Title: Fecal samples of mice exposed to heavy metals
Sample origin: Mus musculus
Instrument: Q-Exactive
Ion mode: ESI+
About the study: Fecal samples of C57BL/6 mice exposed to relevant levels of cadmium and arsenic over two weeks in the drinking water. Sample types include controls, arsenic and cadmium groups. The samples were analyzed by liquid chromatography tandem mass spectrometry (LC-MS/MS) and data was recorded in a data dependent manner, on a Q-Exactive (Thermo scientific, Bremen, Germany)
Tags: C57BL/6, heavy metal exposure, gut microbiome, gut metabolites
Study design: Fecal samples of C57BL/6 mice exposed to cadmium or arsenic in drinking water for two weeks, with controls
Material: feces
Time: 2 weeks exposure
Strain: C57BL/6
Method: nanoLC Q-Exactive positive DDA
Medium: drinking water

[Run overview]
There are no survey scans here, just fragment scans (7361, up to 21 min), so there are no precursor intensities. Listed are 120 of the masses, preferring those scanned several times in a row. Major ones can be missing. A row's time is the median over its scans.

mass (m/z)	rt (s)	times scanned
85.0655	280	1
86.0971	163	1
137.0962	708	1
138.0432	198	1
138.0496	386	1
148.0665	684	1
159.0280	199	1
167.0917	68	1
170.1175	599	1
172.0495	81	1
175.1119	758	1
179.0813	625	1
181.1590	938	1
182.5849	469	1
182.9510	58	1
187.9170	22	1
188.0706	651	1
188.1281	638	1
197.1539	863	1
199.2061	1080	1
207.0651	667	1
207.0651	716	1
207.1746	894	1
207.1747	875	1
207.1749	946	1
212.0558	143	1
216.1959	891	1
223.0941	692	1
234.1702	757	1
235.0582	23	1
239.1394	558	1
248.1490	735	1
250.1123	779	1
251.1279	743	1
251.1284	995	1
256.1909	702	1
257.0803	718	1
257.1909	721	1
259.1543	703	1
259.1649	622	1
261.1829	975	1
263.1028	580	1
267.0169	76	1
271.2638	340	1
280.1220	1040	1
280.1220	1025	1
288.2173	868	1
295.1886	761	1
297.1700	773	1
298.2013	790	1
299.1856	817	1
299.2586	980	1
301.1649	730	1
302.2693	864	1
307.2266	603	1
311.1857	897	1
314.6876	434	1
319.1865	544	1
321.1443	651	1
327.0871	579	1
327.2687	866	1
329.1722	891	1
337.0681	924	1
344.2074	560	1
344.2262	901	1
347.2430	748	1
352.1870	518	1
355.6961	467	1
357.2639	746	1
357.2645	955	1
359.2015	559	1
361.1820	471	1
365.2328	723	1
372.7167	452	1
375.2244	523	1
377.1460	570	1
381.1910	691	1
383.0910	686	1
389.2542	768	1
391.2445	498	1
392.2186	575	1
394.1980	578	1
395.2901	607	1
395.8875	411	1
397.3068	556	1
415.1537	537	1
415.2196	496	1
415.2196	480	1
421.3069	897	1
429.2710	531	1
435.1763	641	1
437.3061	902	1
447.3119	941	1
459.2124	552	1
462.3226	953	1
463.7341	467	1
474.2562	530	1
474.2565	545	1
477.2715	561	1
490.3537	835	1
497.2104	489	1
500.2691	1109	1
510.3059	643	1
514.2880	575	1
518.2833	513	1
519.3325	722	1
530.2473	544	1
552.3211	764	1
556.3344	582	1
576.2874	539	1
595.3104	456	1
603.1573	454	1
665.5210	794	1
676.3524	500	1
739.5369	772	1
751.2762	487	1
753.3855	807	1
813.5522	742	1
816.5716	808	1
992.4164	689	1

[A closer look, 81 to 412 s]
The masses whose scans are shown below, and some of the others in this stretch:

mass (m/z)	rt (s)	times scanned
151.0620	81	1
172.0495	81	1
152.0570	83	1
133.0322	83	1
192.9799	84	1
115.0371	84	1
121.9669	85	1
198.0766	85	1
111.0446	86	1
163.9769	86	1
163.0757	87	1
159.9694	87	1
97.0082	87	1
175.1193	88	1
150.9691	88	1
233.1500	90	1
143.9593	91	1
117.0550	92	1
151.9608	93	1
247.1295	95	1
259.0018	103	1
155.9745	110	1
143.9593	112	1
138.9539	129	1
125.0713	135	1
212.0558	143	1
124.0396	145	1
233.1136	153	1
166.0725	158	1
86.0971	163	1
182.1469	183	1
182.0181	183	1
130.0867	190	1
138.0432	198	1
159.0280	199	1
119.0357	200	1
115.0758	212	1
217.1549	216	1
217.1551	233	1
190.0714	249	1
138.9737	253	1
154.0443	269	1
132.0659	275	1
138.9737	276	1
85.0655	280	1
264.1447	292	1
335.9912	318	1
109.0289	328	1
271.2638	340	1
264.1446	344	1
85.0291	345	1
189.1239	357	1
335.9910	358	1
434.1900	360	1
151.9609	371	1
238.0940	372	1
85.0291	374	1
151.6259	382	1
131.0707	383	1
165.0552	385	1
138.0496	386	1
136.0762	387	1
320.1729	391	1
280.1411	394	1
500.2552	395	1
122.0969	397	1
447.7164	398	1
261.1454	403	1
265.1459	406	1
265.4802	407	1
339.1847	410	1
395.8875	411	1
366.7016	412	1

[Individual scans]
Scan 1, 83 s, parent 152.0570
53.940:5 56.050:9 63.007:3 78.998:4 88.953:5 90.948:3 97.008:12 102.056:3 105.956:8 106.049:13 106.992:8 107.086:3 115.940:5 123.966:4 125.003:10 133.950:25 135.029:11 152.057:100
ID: Tentative composition C5H6N5O+. This spectrum alone may not be enough to confirm it.

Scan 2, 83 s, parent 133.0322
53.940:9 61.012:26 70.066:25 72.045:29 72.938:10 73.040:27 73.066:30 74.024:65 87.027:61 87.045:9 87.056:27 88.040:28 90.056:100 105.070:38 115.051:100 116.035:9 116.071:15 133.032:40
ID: Precursor loses CH2O2 to 87.027. Fragments with one fitting formula: 87.056 C3H7N2O+, 87.045 C4H7O2+, 73.066 C4H9O+, 73.040 C2H5N2O+, 72.045 C3H6NO+. No confident formula. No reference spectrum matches.

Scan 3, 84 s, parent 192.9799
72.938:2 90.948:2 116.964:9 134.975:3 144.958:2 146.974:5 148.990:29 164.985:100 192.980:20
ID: Likely inorganic or metal-containing ion. (p = 0.80)

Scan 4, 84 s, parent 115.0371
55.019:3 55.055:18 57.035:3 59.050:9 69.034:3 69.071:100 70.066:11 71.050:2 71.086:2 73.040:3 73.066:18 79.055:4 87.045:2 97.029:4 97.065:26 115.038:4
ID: Fragments with one fitting formula: 59.050 C3H7O+. No confident formula. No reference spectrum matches.

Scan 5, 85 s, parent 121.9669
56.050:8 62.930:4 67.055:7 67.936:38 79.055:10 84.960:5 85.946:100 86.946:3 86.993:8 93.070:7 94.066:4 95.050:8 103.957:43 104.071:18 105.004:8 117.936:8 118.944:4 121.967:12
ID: Likely chromium adduct ion: CrH6O4+. (p = 0.95)

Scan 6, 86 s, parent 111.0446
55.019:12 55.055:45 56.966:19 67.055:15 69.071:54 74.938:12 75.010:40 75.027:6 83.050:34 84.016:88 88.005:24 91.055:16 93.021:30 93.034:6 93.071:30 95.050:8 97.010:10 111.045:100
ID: Tentative composition C6H7O2+. A better scan would help confirm this. Much of the strong signal is not assigned to this ion.

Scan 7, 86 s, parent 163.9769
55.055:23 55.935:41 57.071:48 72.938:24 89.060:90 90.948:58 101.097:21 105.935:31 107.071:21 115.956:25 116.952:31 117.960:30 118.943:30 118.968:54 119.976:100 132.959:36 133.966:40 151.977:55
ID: Likely inorganic or metal-containing ion. (p = 0.80)

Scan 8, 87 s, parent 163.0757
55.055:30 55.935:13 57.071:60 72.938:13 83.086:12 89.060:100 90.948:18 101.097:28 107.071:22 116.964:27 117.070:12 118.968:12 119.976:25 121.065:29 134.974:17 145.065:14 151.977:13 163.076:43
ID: Ion C10H11O2+, likely [M+H]+ of C10H10O2; structure open.

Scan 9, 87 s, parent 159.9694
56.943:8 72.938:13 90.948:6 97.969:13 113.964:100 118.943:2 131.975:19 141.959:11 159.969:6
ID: Likely inorganic or metal-containing ion. (p = 0.80)

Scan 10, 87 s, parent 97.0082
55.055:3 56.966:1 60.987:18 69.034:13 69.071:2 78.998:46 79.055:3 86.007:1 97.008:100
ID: Precursor loses H2O to 78.998, 2 H2O to 60.987. No confident formula. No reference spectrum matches.

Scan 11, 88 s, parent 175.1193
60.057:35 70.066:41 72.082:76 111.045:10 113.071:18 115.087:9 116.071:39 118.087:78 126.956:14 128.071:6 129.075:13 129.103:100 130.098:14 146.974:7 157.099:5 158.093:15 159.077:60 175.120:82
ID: Ion formula C6H15N4O2+; adduct and structure open. (p = 1.00).
Peak formulas, by exact mass: 175.120 C6H15N4O2+ (precursor); 158.093 C6H12N3O2+; 130.098 C5H12N3O+; 118.087 C5H12NO2+; 116.071 C5H10NO2+; 115.087 C5H11N2O+; 113.071 C5H9N2O+; 72.082 C4H10N+; 70.066 C4H8N+

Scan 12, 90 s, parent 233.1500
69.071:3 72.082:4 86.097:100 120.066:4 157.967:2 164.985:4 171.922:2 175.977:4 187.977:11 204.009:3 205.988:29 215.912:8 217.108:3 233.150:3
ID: Ion C10H21N2O4+, likely [M+H]+ of C10H20N2O4; structure open. (p = 0.81).
Peak formulas, by exact mass: 233.150 C10H21N2O4+ (precursor); 120.066 C4H10NO3+; 86.097 C5H12N+; 72.082 C4H10N+

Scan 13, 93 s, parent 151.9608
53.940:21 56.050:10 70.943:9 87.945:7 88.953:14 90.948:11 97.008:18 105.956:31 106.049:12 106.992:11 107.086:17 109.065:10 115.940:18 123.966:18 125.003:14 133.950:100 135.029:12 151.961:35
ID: Precursor loses H2O to 133.950, CO to 123.966, 2 H2O to 115.940, CH2O2 to 105.956. No confident formula. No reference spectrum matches.

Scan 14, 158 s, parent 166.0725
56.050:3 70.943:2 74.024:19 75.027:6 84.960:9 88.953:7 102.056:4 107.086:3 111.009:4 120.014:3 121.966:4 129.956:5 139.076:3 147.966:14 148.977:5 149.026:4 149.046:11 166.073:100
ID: Ion C6H8N5O+, likely [M+H]+ of C6H7N5O; structure open.

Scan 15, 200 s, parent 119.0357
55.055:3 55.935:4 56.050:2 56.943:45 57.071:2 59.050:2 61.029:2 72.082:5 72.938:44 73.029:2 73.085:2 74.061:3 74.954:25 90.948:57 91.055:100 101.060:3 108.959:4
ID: No confident formula. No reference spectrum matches.

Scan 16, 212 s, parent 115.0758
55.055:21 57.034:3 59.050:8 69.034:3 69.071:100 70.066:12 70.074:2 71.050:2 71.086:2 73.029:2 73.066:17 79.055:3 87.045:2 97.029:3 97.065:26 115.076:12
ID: Precursor loses H2O to 97.065, C2H2O to 73.066, CH2O2 to 69.071, C2H4O2 to 55.055. Fragments with one fitting formula: 97.065 C6H9O+, 73.066 C4H9O+, 70.066 C4H8N+, 69.071 C5H9+, 59.050 C3H7O+, 55.055 C4H7+. No confident formula. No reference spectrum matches.

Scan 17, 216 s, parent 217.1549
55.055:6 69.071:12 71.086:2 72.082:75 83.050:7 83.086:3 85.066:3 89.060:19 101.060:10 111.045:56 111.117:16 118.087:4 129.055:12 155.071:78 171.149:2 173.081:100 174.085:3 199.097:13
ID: Ion C10H21N2O3+, likely [M+H]+ of C10H20N2O3; structure open.

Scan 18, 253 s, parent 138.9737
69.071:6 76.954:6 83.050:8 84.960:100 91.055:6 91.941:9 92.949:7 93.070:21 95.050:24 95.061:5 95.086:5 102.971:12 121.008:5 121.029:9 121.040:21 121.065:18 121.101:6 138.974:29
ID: No confident formula. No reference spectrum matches.

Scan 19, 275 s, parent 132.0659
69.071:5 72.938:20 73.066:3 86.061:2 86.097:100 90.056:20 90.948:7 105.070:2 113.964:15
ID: Ion C5H10NO3+, likely [M+H]+ of C5H9NO3; structure open. Much of the strong signal is not assigned to this ion.

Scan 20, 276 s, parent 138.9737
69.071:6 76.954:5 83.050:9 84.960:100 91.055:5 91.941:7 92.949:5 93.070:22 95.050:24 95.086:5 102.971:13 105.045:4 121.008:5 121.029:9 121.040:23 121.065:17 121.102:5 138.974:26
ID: No confident formula. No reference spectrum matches.

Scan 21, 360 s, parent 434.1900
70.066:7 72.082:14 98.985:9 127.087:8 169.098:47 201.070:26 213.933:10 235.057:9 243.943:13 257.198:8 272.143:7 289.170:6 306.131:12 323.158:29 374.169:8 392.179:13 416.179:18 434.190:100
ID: Precursor loses C2H4O2 to 374.169. Fragments with one fitting formula: 72.082 C4H10N+, 70.066 C4H8N+. No confident formula. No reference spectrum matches.

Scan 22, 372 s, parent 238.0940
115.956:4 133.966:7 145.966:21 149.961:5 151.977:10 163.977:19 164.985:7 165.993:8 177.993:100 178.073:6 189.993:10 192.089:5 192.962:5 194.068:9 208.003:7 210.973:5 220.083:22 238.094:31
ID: Ion C9H12N5O3+, likely [M+H]+ of C9H11N5O3; structure open. Much of the strong signal is not assigned to this ion.

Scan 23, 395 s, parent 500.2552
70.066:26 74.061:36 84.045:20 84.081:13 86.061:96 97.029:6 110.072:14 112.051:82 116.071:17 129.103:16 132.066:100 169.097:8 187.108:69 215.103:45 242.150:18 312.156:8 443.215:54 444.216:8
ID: Fragments with one fitting formula: 132.066 C5H10NO3+, 129.103 C6H13N2O+, 116.071 C5H10NO2+, 112.051 C4H6N3O+, 97.029 C5H5O2+, 86.061 C4H8NO+, 84.081 C5H10N+, 84.045 C4H6NO+, 74.061 C3H8NO+, 70.066 C4H8N+. Tentative formulas, best first: C30H34N3O4+ 0.25. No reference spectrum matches.

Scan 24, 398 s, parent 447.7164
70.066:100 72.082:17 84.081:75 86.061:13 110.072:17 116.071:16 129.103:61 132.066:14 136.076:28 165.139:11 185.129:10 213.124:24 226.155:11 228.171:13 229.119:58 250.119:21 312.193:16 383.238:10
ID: Fragments with one fitting formula: 165.139 C10H17N2+, 132.066 C5H10NO3+, 116.071 C5H10NO2+, 110.072 C5H8N3+, 86.061 C4H8NO+, 84.081 C5H10N+, 72.082 C4H10N+, 70.066 C4H8N+. No confident formula. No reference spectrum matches.

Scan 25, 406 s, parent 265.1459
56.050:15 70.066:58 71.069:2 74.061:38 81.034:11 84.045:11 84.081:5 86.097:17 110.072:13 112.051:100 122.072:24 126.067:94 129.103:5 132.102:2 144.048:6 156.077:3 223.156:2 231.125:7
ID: Fragments with one fitting formula: 86.097 C5H12N+, 84.081 C5H10N+, 81.034 C5H5O+, 70.066 C4H8N+, 56.050 C3H6N+. No confident formula. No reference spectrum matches.

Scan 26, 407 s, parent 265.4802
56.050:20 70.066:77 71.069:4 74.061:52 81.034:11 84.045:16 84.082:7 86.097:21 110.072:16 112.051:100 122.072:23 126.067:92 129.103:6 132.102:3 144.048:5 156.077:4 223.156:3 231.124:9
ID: Fragments with one fitting formula: 56.050 C3H6N+. No confident formula. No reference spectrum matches.

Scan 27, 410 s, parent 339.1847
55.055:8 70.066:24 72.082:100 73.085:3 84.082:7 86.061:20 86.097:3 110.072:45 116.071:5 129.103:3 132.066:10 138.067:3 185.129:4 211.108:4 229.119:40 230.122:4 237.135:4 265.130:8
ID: Fragments with one fitting formula: 132.066 C5H10NO3+, 116.071 C5H10NO2+, 110.072 C5H8N3+, 86.061 C4H8NO+, 84.082 C5H10N+, 72.082 C4H10N+, 70.066 C4H8N+, 55.055 C4H7+. No confident formula. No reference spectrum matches.

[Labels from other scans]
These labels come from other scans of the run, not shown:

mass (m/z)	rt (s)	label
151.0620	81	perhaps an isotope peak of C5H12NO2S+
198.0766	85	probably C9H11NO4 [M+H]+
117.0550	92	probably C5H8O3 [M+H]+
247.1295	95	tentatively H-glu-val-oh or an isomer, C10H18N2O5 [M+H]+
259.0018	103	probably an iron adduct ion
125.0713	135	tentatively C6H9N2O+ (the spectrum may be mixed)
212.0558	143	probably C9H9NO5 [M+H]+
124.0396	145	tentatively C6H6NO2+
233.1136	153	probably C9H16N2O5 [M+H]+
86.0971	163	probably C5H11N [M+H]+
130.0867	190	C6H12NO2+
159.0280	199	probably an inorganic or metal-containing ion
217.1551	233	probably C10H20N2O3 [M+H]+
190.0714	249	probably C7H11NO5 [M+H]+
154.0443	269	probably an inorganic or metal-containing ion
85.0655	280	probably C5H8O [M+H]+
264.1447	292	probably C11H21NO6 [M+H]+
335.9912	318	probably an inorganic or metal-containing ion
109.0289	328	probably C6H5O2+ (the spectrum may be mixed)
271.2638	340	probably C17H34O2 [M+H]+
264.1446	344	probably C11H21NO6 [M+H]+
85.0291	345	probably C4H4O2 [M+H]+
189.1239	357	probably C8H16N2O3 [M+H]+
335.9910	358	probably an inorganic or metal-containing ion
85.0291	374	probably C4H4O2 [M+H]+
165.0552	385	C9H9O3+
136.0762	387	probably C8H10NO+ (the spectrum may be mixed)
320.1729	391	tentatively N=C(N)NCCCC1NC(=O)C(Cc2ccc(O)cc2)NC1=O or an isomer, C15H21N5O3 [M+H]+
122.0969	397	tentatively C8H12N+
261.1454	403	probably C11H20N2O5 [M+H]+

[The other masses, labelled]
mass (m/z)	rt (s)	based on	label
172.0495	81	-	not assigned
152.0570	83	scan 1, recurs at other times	tentatively C5H6N5O+ (perhaps background, or a peak's tail)
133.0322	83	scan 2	not assigned
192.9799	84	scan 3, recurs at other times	probably an inorganic or metal-containing ion (perhaps background, or a peak's tail)
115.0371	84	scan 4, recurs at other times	not assigned (perhaps background, or a peak's tail)
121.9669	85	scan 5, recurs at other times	probably a chromium adduct ion (perhaps background, or a peak's tail)
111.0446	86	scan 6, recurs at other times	tentatively C6H7O2+ (the spectrum may be mixed) (perhaps background, or a peak's tail)
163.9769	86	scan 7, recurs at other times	probably an inorganic or metal-containing ion (perhaps background, or a peak's tail)
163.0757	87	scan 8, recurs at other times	probably C10H10O2 [M+H]+ (perhaps background, or a peak's tail)
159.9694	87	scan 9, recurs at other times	probably an inorganic or metal-containing ion (perhaps background, or a peak's tail)
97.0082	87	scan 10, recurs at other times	not assigned (perhaps background, or a peak's tail)
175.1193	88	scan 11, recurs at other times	C6H15N4O2+ (perhaps background, or a peak's tail)
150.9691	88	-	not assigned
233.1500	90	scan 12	probably C10H20N2O4 [M+H]+
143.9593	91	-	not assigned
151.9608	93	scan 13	not assigned
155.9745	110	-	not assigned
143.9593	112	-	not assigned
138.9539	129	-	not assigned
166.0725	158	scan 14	probably C6H7N5O [M+H]+
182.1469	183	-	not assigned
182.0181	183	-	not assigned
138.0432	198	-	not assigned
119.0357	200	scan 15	not assigned
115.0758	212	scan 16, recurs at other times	not assigned (perhaps background, or a peak's tail)
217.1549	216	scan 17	probably C10H20N2O3 [M+H]+
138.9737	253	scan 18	not assigned
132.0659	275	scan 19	probably C5H9NO3 [M+H]+ (the spectrum may be mixed)
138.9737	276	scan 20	not assigned
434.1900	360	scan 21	not assigned
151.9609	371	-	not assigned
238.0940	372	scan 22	probably C9H11N5O3 [M+H]+ (the spectrum may be mixed)
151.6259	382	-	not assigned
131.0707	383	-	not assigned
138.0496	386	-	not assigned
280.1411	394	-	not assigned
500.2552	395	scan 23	not assigned
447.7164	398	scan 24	not assigned
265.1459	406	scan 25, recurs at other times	not assigned (perhaps background, or a peak's tail)
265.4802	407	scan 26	not assigned
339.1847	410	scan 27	not assigned
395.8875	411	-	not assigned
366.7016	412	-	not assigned